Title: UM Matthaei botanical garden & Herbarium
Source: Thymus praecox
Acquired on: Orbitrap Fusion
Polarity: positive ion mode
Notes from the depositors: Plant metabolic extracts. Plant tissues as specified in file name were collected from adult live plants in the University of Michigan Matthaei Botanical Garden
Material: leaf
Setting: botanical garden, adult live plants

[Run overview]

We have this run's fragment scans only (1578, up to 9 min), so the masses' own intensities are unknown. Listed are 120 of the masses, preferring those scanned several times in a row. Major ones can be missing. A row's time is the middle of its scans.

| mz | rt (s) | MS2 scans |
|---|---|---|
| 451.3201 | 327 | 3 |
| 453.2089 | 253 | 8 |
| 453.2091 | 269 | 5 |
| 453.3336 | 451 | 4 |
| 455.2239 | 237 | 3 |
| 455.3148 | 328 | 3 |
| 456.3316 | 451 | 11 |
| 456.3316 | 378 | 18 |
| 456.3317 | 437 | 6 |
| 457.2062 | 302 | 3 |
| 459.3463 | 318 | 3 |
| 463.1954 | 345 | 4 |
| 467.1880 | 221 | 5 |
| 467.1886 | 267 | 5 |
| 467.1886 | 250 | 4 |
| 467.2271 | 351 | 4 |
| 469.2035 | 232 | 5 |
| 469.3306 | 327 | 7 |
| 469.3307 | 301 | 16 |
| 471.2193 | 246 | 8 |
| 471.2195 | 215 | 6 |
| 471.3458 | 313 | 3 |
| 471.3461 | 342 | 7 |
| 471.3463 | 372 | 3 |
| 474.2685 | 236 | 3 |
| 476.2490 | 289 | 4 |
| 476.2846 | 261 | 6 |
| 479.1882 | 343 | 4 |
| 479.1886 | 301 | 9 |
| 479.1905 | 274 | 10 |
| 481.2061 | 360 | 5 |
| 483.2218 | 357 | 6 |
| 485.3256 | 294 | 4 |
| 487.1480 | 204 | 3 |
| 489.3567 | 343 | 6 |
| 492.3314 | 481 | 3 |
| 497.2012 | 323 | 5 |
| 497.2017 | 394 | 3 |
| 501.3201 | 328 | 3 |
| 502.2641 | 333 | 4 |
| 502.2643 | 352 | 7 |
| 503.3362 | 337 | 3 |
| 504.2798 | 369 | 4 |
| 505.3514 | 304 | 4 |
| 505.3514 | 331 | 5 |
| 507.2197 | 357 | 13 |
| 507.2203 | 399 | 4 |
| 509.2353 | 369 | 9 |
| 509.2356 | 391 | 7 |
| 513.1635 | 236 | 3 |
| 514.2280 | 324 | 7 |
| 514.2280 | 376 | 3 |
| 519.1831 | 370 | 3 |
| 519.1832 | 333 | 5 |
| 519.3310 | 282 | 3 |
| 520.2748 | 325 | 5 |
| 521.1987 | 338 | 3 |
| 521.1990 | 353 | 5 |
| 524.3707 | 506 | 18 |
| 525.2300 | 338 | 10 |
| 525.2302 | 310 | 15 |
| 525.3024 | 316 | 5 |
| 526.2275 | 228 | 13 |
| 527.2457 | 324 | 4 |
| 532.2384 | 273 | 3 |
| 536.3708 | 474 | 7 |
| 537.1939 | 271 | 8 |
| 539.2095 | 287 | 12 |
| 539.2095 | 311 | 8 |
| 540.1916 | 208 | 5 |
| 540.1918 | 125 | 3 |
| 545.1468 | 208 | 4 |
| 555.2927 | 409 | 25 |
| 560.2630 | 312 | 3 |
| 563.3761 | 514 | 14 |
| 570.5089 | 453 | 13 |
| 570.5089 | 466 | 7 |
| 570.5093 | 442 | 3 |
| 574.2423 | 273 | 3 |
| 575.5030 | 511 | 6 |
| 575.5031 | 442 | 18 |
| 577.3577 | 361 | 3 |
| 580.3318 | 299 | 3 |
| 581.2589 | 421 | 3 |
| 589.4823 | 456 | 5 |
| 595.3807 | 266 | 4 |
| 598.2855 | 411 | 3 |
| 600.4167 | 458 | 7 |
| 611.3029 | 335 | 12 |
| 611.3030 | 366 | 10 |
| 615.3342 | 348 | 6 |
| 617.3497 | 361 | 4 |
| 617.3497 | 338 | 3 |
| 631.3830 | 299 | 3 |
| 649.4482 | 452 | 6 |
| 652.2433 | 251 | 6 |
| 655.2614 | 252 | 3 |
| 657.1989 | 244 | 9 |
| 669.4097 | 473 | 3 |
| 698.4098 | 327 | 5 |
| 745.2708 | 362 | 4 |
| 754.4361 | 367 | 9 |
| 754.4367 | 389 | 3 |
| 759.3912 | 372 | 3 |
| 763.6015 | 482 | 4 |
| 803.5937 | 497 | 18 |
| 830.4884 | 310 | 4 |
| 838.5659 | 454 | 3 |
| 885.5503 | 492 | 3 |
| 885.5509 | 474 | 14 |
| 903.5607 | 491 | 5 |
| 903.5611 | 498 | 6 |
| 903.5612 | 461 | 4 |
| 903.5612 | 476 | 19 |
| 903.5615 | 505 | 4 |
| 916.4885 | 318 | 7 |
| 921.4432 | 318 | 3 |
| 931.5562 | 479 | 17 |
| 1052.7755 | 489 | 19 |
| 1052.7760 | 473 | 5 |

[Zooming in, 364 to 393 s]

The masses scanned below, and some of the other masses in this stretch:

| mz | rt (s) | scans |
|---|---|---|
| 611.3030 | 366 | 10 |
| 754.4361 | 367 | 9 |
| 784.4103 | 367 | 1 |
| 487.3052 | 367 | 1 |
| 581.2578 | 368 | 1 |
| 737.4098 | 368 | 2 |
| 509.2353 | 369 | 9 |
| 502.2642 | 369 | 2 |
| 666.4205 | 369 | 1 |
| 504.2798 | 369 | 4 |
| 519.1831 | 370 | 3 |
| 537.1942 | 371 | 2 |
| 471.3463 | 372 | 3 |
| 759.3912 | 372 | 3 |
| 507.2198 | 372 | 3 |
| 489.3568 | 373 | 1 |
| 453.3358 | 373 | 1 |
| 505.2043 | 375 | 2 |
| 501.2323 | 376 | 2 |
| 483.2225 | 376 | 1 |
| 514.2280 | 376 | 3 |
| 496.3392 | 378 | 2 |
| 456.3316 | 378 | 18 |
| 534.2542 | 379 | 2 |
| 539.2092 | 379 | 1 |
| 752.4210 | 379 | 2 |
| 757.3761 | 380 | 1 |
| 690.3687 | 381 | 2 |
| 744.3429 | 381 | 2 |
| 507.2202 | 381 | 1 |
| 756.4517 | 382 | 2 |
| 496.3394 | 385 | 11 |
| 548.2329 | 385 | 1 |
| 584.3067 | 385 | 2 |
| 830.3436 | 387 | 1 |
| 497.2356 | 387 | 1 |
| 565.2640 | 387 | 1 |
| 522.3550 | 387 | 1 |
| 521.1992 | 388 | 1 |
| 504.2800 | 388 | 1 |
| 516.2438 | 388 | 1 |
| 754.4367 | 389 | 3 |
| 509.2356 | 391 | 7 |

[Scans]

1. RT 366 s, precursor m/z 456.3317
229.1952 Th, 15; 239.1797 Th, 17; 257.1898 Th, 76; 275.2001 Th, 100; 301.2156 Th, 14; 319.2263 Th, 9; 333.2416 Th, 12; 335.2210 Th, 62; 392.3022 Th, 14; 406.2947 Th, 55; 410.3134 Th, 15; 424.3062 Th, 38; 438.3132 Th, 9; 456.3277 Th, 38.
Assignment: Precursor loses CH4O to 424.3062. No confident formula. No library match.

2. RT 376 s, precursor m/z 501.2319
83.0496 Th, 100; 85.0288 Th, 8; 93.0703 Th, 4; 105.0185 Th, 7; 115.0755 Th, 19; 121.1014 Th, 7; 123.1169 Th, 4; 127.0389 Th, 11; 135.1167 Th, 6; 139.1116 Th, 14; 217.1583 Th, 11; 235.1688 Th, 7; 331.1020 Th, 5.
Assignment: Ion formula probably C24H37O11+.
Assigned peaks: 83.0496 C5H7O+; 85.0288 C4H5O2+; 93.0703 C7H9+; 105.0185 C3H5O4+; 115.0755 C6H11O2+; 121.1014 C9H13+; 123.1169 C9H15+; 127.0389 C6H7O3+; 135.1167 C10H15+; 139.1116 C9H15O+; 217.1583 C15H21O+; 331.1020 C14H19O9+

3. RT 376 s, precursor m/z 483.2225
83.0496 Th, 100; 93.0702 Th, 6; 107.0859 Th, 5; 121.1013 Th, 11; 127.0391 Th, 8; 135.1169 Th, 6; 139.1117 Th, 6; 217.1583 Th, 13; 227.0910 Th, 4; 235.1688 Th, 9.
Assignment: Ion formula C24H35O10+; adduct and structure open.
Assigned peaks: 83.0496 C5H7O+; 93.0702 C7H9+; 107.0859 C8H11+; 121.1013 C9H13+; 127.0391 C6H7O3+; 135.1169 C10H15+; 139.1117 C9H15O+; 217.1583 C15H21O+; 227.0910 C11H15O5+

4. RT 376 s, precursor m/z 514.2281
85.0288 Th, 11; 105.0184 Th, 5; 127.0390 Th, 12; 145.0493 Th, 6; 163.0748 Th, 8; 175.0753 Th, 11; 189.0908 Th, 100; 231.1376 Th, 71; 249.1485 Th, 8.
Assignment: Ion C24H36NO11+, likely [M+NH4]+ of C24H32O11; structure open.
Assigned peaks: 85.0288 C4H5O2+; 105.0184 C3H5O4+; 127.0390 C6H7O3+; 145.0493 C6H9O4+; 163.0748 C10H11O2+; 175.0753 C11H11O2+; 189.0908 C12H13O2+; 231.1376 C15H19O2+; 249.1485 C15H21O3+

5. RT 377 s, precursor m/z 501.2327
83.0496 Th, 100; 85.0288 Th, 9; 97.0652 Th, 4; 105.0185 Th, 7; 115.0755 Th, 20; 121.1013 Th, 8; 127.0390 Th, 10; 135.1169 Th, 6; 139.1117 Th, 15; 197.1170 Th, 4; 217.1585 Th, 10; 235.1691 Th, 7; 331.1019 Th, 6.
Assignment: Ion formula probably C24H37O11+.
Assigned peaks: 83.0496 C5H7O+; 85.0288 C4H5O2+; 97.0652 C6H9O+; 105.0185 C3H5O4+; 115.0755 C6H11O2+; 121.1013 C9H13+; 127.0390 C6H7O3+; 135.1169 C10H15+; 139.1117 C9H15O+; 197.1170 C11H17O3+; 217.1585 C15H21O+; 235.1691 C15H23O2+; 331.1019 C14H19O9+

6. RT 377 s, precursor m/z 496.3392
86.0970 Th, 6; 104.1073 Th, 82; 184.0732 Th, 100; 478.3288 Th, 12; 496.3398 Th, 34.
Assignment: LPC 16:0, C24H50NO7P, [M+H]+; lysophosphatidylcholine by its class-specific fragments.
Assigned peaks: 86.0970 C5H12N+; 104.1073 C5H14NO+; 184.0732 C5H15NO4P+; 478.3288 C24H49NO6P+ loss of H2O; 496.3398 C24H51NO7P+ precursor

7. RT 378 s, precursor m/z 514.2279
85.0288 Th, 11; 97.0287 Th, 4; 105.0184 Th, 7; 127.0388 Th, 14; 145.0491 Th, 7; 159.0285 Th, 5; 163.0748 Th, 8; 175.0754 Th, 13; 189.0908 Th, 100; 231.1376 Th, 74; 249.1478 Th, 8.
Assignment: Ion C24H36NO11+, likely [M+NH4]+ of C24H32O11; structure open.
Assigned peaks: 85.0288 C4H5O2+; 97.0287 C5H5O2+; 105.0184 C3H5O4+; 127.0388 C6H7O3+; 145.0491 C6H9O4+; 159.0285 C6H7O5+; 175.0754 C11H11O2+; 189.0908 C12H13O2+; 231.1376 C15H19O2+

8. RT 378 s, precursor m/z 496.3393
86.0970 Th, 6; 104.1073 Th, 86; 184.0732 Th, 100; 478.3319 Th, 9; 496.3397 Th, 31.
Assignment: lysophosphatidylcholine; LPC 16:0; C24H50NO7P; [M+H]+.
Assigned peaks: 86.0970 C5H12N+; 104.1073 C5H14NO+; 184.0732 C5H15NO4P+; 478.3319 C24H49NO6P+ loss of H2O; 496.3397 C24H51NO7P+ precursor

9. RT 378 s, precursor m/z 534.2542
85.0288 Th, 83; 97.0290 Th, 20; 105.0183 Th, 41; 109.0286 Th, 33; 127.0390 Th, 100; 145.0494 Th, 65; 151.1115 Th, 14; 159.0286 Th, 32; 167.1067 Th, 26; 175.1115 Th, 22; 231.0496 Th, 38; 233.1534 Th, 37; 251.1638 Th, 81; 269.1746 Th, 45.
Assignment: Ion C24H40NO12+, likely [M+NH4]+ of C24H36O12; structure open.
Assigned peaks: 85.0288 C4H5O2+; 97.0290 C5H5O2+; 105.0183 C3H5O4+; 109.0286 C6H5O2+; 127.0390 C6H7O3+; 145.0494 C6H9O4+; 151.1115 C10H15O+; 159.0286 C6H7O5+; 167.1067 C10H15O2+; 175.1115 C12H15O+; 231.0496 C9H11O7+; 233.1534 C15H21O2+; 269.1746 C15H25O4+

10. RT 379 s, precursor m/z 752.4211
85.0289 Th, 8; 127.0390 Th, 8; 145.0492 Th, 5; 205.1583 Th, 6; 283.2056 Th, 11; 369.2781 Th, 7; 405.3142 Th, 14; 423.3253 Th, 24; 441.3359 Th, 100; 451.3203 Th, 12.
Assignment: Ion C39H62NO13+, likely [M+NH4]+ of C39H58O13; structure open.
Assigned peaks: 85.0289 C4H5O2+; 127.0390 C6H7O3+; 145.0492 C6H9O4+; 205.1583 C14H21O+; 283.2056 C20H27O+; 423.3253 C29H43O2+; 441.3359 C29H45O3+; 451.3203 C30H43O3+

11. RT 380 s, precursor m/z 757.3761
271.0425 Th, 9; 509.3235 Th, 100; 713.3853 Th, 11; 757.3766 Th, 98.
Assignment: Comes out with scan 10, and the two masses fit one molecule, C39H58O13, as [M+NH4]+ there and [M+Na]+ here. So this ion is probably C39H58NaO13+.
Assigned peaks: 271.0425 C9H12NaO8+; 509.3235 C30H46NaO5+; 757.3766 C39H58NaO13+ precursor

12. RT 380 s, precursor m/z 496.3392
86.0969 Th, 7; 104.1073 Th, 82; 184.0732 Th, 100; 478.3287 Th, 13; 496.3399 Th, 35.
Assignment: [M+H]+ of LPC 16:0, C24H50NO7P (rule-based lipid annotation).
Assigned peaks: 86.0969 C5H12N+; 104.1073 C5H14NO+; 184.0732 C5H15NO4P+; 478.3287 C24H49NO6P+ loss of H2O; 496.3399 C24H51NO7P+ precursor

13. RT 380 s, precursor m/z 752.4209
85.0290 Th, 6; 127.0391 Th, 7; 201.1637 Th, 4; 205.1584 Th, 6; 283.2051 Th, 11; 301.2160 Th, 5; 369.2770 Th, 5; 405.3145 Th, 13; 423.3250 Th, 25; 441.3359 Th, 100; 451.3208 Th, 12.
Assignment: Ion C39H62NO13+, likely [M+NH4]+ of C39H58O13; structure open.
Assigned peaks: 85.0290 C4H5O2+; 127.0391 C6H7O3+; 201.1637 C15H21+; 205.1584 C14H21O+; 301.2160 C20H29O2+; 441.3359 C29H45O3+; 451.3208 C30H43O3+

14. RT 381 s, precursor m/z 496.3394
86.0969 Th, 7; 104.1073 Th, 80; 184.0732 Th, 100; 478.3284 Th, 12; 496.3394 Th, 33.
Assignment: Fragments are those of a lysophosphatidylcholine. Mass fits LPC 16:0, C24H50NO7P, as [M+H]+.
Assigned peaks: 86.0969 C5H12N+; 104.1073 C5H14NO+; 184.0732 C5H15NO4P+; 496.3394 C24H51NO7P+ precursor

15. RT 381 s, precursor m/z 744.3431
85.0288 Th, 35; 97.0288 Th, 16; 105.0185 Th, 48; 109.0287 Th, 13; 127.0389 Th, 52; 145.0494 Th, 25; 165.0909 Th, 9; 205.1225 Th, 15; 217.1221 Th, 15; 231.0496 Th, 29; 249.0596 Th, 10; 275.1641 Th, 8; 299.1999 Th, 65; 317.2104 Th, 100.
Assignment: Ion C35H54NO16+, likely [M+NH4]+ of C35H50O16; structure open.
Assigned peaks: 85.0288 C4H5O2+; 97.0288 C5H5O2+; 105.0185 C3H5O4+; 109.0287 C6H5O2+; 127.0389 C6H7O3+; 145.0494 C6H9O4+; 165.0909 C10H13O2+; 205.1225 C13H17O2+; 217.1221 C14H17O2+; 231.0496 C9H11O7+; 275.1641 C17H23O3+

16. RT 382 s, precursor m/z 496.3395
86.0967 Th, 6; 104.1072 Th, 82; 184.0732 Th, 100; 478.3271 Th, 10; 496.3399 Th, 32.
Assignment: Level 3: LPC 16:0 | C24H50NO7P | [M+H]+.
Assigned peaks: 86.0967 C5H12N+; 104.1072 C5H14NO+; 184.0732 C5H15NO4P+; 496.3399 C24H51NO7P+ precursor

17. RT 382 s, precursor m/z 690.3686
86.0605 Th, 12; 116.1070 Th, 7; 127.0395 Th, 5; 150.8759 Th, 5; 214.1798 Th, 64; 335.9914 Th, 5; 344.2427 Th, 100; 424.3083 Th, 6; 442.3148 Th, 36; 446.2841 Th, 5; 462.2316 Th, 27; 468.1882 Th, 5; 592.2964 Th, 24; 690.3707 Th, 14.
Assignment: Ion formula probably C33H56NO14+. This scan alone may not settle the call.
Assigned peaks: 127.0395 C6H7O3+; 214.1798 C12H24NO2+; 344.2427 C18H34NO5+; 424.3083 C24H42NO5+; 592.2964 C27H46NO13+ loss of C6H10O; 690.3707 C33H56NO14+ precursor

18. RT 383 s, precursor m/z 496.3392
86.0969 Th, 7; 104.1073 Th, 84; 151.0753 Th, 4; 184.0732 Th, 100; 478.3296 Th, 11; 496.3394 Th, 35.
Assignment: lysophosphatidylcholine; LPC 16:0; C24H50NO7P; [M+H]+.
Assigned peaks: 86.0969 C5H12N+; 104.1073 C5H14NO+; 151.0753 C9H11O2+; 184.0732 C5H15NO4P+; 478.3296 C24H49NO6P+ loss of H2O; 496.3394 C24H51NO7P+ precursor

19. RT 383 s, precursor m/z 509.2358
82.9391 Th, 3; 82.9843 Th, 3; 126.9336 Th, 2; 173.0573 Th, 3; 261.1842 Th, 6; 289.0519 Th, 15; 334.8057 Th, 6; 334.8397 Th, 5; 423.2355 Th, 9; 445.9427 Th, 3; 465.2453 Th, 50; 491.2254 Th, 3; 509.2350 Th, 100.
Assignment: Ion C24H38NaO10+, likely [M+Na]+ of C24H38O10; structure open.
Assigned peaks: 173.0573 C9H10NaO2+; 261.1842 C15H26NaO2+; 423.2355 C21H36NaO7+ loss of C3H2O3; 465.2453 C23H38NaO8+ loss of CO2; 491.2254 C24H36NaO9+ loss of H2O; 509.2350 C24H38NaO10+ precursor

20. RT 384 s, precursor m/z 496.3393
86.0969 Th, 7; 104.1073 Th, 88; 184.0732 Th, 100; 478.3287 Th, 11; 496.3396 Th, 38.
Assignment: Fragments are those of a lysophosphatidylcholine. Mass fits LPC 16:0, C24H50NO7P, as [M+H]+. The spectrum gives chain length, not branching or attachment site.
Assigned peaks: 86.0969 C5H12N+; 104.1073 C5H14NO+; 184.0732 C5H15NO4P+; 478.3287 C24H49NO6P+ loss of H2O; 496.3396 C24H51NO7P+ precursor

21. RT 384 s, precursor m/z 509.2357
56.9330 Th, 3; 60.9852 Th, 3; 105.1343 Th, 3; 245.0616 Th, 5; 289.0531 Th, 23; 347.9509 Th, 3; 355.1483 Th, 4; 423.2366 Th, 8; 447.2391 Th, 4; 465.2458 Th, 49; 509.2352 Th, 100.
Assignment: Ion C24H38NaO10+, likely [M+Na]+ of C24H38O10; structure open.
Assigned peaks: 289.0531 C9H14NaO9+; 423.2366 C21H36NaO7+ loss of C3H2O3; 465.2458 C23H38NaO8+ loss of CO2; 509.2352 C24H38NaO10+ precursor

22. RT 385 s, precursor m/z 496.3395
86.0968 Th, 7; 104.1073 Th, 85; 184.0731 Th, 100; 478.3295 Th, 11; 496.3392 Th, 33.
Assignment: Lipid: LPC 16:0 (C24H50NO7P, [M+H]+). The spectrum gives chain length, not branching or attachment site.
Assigned peaks: 86.0968 C5H12N+; 104.1073 C5H14NO+; 184.0731 C5H15NO4P+; 478.3295 C24H49NO6P+ loss of H2O; 496.3392 C24H51NO7P+ precursor

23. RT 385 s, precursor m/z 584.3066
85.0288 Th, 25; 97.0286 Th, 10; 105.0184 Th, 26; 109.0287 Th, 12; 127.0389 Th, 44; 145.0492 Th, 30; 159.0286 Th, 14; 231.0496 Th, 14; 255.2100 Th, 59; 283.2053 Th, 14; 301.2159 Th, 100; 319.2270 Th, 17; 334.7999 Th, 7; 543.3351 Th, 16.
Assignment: Ion C29H46NO11+, likely [M+NH4]+ of C29H42O11; structure open.
Assigned peaks: 85.0288 C4H5O2+; 97.0286 C5H5O2+; 105.0184 C3H5O4+; 109.0287 C6H5O2+; 127.0389 C6H7O3+; 145.0492 C6H9O4+; 159.0286 C6H7O5+; 231.0496 C9H11O7+; 283.2053 C20H27O+; 301.2159 C20H29O2+; 319.2270 C20H31O3+

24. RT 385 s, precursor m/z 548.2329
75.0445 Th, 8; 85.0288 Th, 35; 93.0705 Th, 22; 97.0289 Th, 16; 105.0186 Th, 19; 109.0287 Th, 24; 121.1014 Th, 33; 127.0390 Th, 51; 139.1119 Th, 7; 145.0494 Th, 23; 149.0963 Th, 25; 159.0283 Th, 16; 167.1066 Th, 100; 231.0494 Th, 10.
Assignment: Ion formula probably C24H38NO13+.
Assigned peaks: 75.0445 C3H7O2+; 85.0288 C4H5O2+; 93.0705 C7H9+; 97.0289 C5H5O2+; 105.0186 C3H5O4+; 109.0287 C6H5O2+; 121.1014 C9H13+; 127.0390 C6H7O3+; 139.1119 C9H15O+; 145.0494 C6H9O4+; 149.0963 C10H13O+; 159.0283 C6H7O5+; 167.1066 C10H15O2+

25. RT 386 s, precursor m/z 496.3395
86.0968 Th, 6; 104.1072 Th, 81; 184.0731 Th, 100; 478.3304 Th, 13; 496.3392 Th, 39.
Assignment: Level 3: LPC 16:0 | C24H50NO7P | [M+H]+. The spectrum gives chain length, not branching or attachment site.
Assigned peaks: 86.0968 C5H12N+; 104.1072 C5H14NO+; 184.0731 C5H15NO4P+; 478.3304 C24H49NO6P+ loss of H2O; 496.3392 C24H51NO7P+ precursor

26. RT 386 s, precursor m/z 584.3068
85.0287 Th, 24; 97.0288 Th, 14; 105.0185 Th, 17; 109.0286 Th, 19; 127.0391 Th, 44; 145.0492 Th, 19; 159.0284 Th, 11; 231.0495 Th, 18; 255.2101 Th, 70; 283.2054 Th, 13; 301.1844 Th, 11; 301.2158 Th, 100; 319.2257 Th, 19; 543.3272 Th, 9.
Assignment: Ion C29H46NO11+, likely [M+NH4]+ of C29H42O11; structure open.
Assigned peaks: 85.0287 C4H5O2+; 97.0288 C5H5O2+; 105.0185 C3H5O4+; 109.0286 C6H5O2+; 127.0391 C6H7O3+; 145.0492 C6H9O4+; 159.0284 C6H7O5+; 283.2054 C20H27O+; 301.1844 C22H23N+•; 301.2158 C20H29O2+

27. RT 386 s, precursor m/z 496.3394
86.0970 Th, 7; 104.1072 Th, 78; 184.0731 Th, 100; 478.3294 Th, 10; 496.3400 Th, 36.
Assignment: [M+H]+ of LPC 16:0, C24H50NO7P (rule-based lipid annotation).
Assigned peaks: 86.0970 C5H12N+; 104.1072 C5H14NO+; 184.0731 C5H15NO4P+; 478.3294 C24H49NO6P+ loss of H2O; 496.3400 C24H51NO7P+ precursor

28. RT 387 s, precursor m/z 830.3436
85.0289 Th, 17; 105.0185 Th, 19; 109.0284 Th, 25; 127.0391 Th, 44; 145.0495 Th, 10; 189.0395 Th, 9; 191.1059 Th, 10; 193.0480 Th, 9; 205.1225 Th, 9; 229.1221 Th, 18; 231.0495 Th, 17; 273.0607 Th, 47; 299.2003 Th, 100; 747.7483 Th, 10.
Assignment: Ion formula probably C38H56NO19+.
Assigned peaks: 85.0289 C4H5O2+; 105.0185 C3H5O4+; 109.0284 C6H5O2+; 127.0391 C6H7O3+; 145.0495 C6H9O4+; 189.0395 C7H9O6+; 205.1225 C13H17O2+; 229.1221 C15H17O2+; 231.0495 C9H11O7+; 273.0607 C11H13O8+; 299.2003 C20H27O2+

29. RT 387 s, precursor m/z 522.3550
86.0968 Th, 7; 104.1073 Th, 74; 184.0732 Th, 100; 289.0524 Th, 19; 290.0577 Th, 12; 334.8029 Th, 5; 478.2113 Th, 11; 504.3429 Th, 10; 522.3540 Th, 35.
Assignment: lysophosphatidylcholine; LPC 18:1; C26H52NO7P; [M+H]+.
Assigned peaks: 86.0968 C5H12N+; 104.1073 C5H14NO+; 184.0732 C5H15NO4P+; 522.3540 C26H53NO7P+ precursor

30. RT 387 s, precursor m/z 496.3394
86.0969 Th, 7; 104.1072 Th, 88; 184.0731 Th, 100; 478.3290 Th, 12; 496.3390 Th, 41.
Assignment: lysophosphatidylcholine; LPC 16:0; C24H50NO7P; [M+H]+. The spectrum gives chain length, not branching or attachment site.
Assigned peaks: 86.0969 C5H12N+; 104.1072 C5H14NO+; 184.0731 C5H15NO4P+; 478.3290 C24H49NO6P+ loss of H2O; 496.3390 C24H51NO7P+ precursor

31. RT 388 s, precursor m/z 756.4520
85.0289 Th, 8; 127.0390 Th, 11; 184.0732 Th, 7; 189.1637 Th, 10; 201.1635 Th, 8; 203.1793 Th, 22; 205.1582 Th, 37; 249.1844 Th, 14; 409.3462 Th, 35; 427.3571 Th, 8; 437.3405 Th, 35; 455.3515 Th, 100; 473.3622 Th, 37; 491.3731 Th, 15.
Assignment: Ion C39H66NO13+, likely [M+NH4]+ of C39H62O13; structure open.
Assigned peaks: 85.0289 C4H5O2+; 127.0390 C6H7O3+; 189.1637 C14H21+; 201.1635 C15H21+; 203.1793 C15H23+; 409.3462 C29H45O+; 427.3571 C29H47O2+; 455.3515 C30H47O3+; 473.3622 C30H49O4+; 491.3731 C30H51O5+

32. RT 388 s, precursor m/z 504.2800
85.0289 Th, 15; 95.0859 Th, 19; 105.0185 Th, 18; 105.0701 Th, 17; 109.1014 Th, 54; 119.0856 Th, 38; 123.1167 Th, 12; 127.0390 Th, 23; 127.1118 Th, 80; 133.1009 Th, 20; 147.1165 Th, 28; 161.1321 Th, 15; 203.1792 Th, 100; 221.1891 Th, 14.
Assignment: Comes out with scan 19, and the two masses fit one molecule, C24H38O10, as [M+Na]+ there and [M+NH4]+ here. So this ion is probably C24H42NO10+.
Assigned peaks: 85.0289 C4H5O2+; 95.0859 C7H11+; 105.0185 C3H5O4+; 105.0701 C8H9+; 109.1014 C8H13+; 119.0856 C9H11+; 123.1167 C9H15+; 127.0390 C6H7O3+; 127.1118 C8H15O+; 133.1009 C10H13+; 147.1165 C11H15+; 161.1321 C12H17+; 203.1792 C15H23+

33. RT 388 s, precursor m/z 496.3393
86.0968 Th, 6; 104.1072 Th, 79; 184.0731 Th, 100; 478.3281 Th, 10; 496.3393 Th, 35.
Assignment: Level 3: LPC 16:0 | C24H50NO7P | [M+H]+. The spectrum gives chain length, not branching or attachment site.
Assigned peaks: 86.0968 C5H12N+; 104.1072 C5H14NO+; 184.0731 C5H15NO4P+; 496.3393 C24H51NO7P+ precursor

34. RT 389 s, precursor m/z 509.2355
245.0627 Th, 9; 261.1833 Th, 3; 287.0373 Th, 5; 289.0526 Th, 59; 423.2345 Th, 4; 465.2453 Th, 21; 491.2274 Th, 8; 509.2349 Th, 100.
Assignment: Ion C24H38NaO10+, likely [M+Na]+ of C24H38O10; structure open.
Assigned peaks: 261.1833 C15H26NaO2+; 287.0373 C9H12NaO9+; 289.0526 C9H14NaO9+; 465.2453 C23H38NaO8+ loss of CO2; 491.2274 C24H36NaO9+ loss of H2O; 509.2349 C24H38NaO10+ precursor

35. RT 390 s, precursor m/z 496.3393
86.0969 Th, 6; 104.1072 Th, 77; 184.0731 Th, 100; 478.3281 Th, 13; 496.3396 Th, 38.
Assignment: [M+H]+ of LPC 16:0, C24H50NO7P (rule-based lipid annotation).
Assigned peaks: 86.0969 C5H12N+; 104.1072 C5H14NO+; 184.0731 C5H15NO4P+; 496.3396 C24H51NO7P+ precursor

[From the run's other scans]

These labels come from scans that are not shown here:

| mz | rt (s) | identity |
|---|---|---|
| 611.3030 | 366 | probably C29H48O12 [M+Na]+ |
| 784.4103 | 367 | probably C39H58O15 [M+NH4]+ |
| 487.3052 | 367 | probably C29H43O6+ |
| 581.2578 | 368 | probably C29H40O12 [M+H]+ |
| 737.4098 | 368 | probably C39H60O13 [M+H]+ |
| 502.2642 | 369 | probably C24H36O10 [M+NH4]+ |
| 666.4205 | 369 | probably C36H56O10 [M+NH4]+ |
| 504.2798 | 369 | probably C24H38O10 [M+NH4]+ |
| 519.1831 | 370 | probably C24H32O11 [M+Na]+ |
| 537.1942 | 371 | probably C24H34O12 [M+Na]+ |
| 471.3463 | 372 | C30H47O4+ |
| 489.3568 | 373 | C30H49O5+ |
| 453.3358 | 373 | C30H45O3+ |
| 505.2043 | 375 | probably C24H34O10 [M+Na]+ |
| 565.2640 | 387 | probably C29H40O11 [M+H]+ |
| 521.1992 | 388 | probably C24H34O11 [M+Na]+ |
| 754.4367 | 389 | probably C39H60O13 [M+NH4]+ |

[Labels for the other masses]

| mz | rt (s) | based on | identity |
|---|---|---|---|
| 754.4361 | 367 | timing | probably [M+NH4]+ of the molecule that gives 737.4098 (C39H60O13) |
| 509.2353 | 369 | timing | probably [M+Na]+ of the molecule that gives 504.2798 (C24H38O10) |
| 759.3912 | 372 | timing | probably [M+Na]+ of the molecule that gives 737.4098 (C39H60O13) |
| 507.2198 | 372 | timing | probably [M+Na]+ of the molecule that gives 502.2642 (C24H36O10) |
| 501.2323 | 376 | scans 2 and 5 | tentatively C24H37O11+ |
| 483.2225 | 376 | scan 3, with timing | probably [M+H]+ of the molecule that gives 505.2043 (C24H34O10) |
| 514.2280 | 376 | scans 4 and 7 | probably C24H32O11 [M+NH4]+ |
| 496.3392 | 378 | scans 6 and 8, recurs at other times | LPC 16:0, C24H50NO7P [M+H]+ (perhaps background, or a peak's tail) |
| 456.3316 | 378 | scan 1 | no label |
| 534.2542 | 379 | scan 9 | probably C24H36O12 [M+NH4]+ |
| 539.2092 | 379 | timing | probably [M+Na]+ of the molecule that gives 534.2542 (C24H36O12) |
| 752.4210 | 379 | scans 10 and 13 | probably C39H58O13 [M+NH4]+ |
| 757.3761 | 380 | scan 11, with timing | probably [M+Na]+ of the molecule that gives 752.4210 (C39H58O13) |
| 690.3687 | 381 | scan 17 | tentatively C33H56NO14+ |
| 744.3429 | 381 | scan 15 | probably C35H50O16 [M+NH4]+ |
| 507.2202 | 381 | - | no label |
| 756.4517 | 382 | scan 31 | probably C39H62O13 [M+NH4]+ |
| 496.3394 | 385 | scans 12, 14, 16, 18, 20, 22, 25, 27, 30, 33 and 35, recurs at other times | LPC 16:0, C24H50NO7P [M+H]+ (perhaps background, or a peak's tail) |
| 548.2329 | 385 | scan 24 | tentatively C24H38NO13+ |
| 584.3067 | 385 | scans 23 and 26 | probably C29H42O11 [M+NH4]+ |
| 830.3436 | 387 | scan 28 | tentatively C38H56NO19+ |
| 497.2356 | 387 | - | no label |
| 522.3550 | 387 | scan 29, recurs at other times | LPC 18:1, C26H52NO7P [M+H]+ (perhaps background, or a peak's tail) |
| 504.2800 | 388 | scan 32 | probably C24H38O10 [M+NH4]+ |
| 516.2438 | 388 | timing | probably [M+NH4]+ of the molecule that gives 521.1992 (C24H34O11) |
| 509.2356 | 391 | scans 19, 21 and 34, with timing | probably [M+Na]+ of the molecule that gives 504.2800 (C24H38O10) |

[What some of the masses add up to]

- At 368 s, 3 masses probably come from one molecule, C39H60O13: 737.4098 [M+H]+, 759.3912 [M+Na]+ and 754.4361 [M+NH4]+.
- At 369 s, 2 masses probably come from one molecule, C24H36O10: 502.2642 [M+NH4]+ and 507.2198 [M+Na]+.
- At 369 s, 2 masses probably come from one molecule, C24H38O10: 504.2798 [M+NH4]+ and 509.2353 [M+Na]+.
- At 375 s, 2 masses probably come from one molecule, C24H34O10: 505.2043 [M+Na]+ and 483.2225 [M+H]+.
- At 379 s, 2 masses probably come from one molecule, C24H36O12: 534.2542 [M+NH4]+ and 539.2092 [M+Na]+.
- At 379 s, 2 masses probably come from one molecule, C39H58O13: 752.4210 [M+NH4]+ and 757.3761 [M+Na]+.
- At 388 s, 2 masses probably come from one molecule, C24H34O11: 521.1992 [M+Na]+ and 516.2438 [M+NH4]+.
- At 388 s, 2 masses probably come from one molecule, C24H38O10: 504.2800 [M+NH4]+ and 509.2356 [M+Na]+.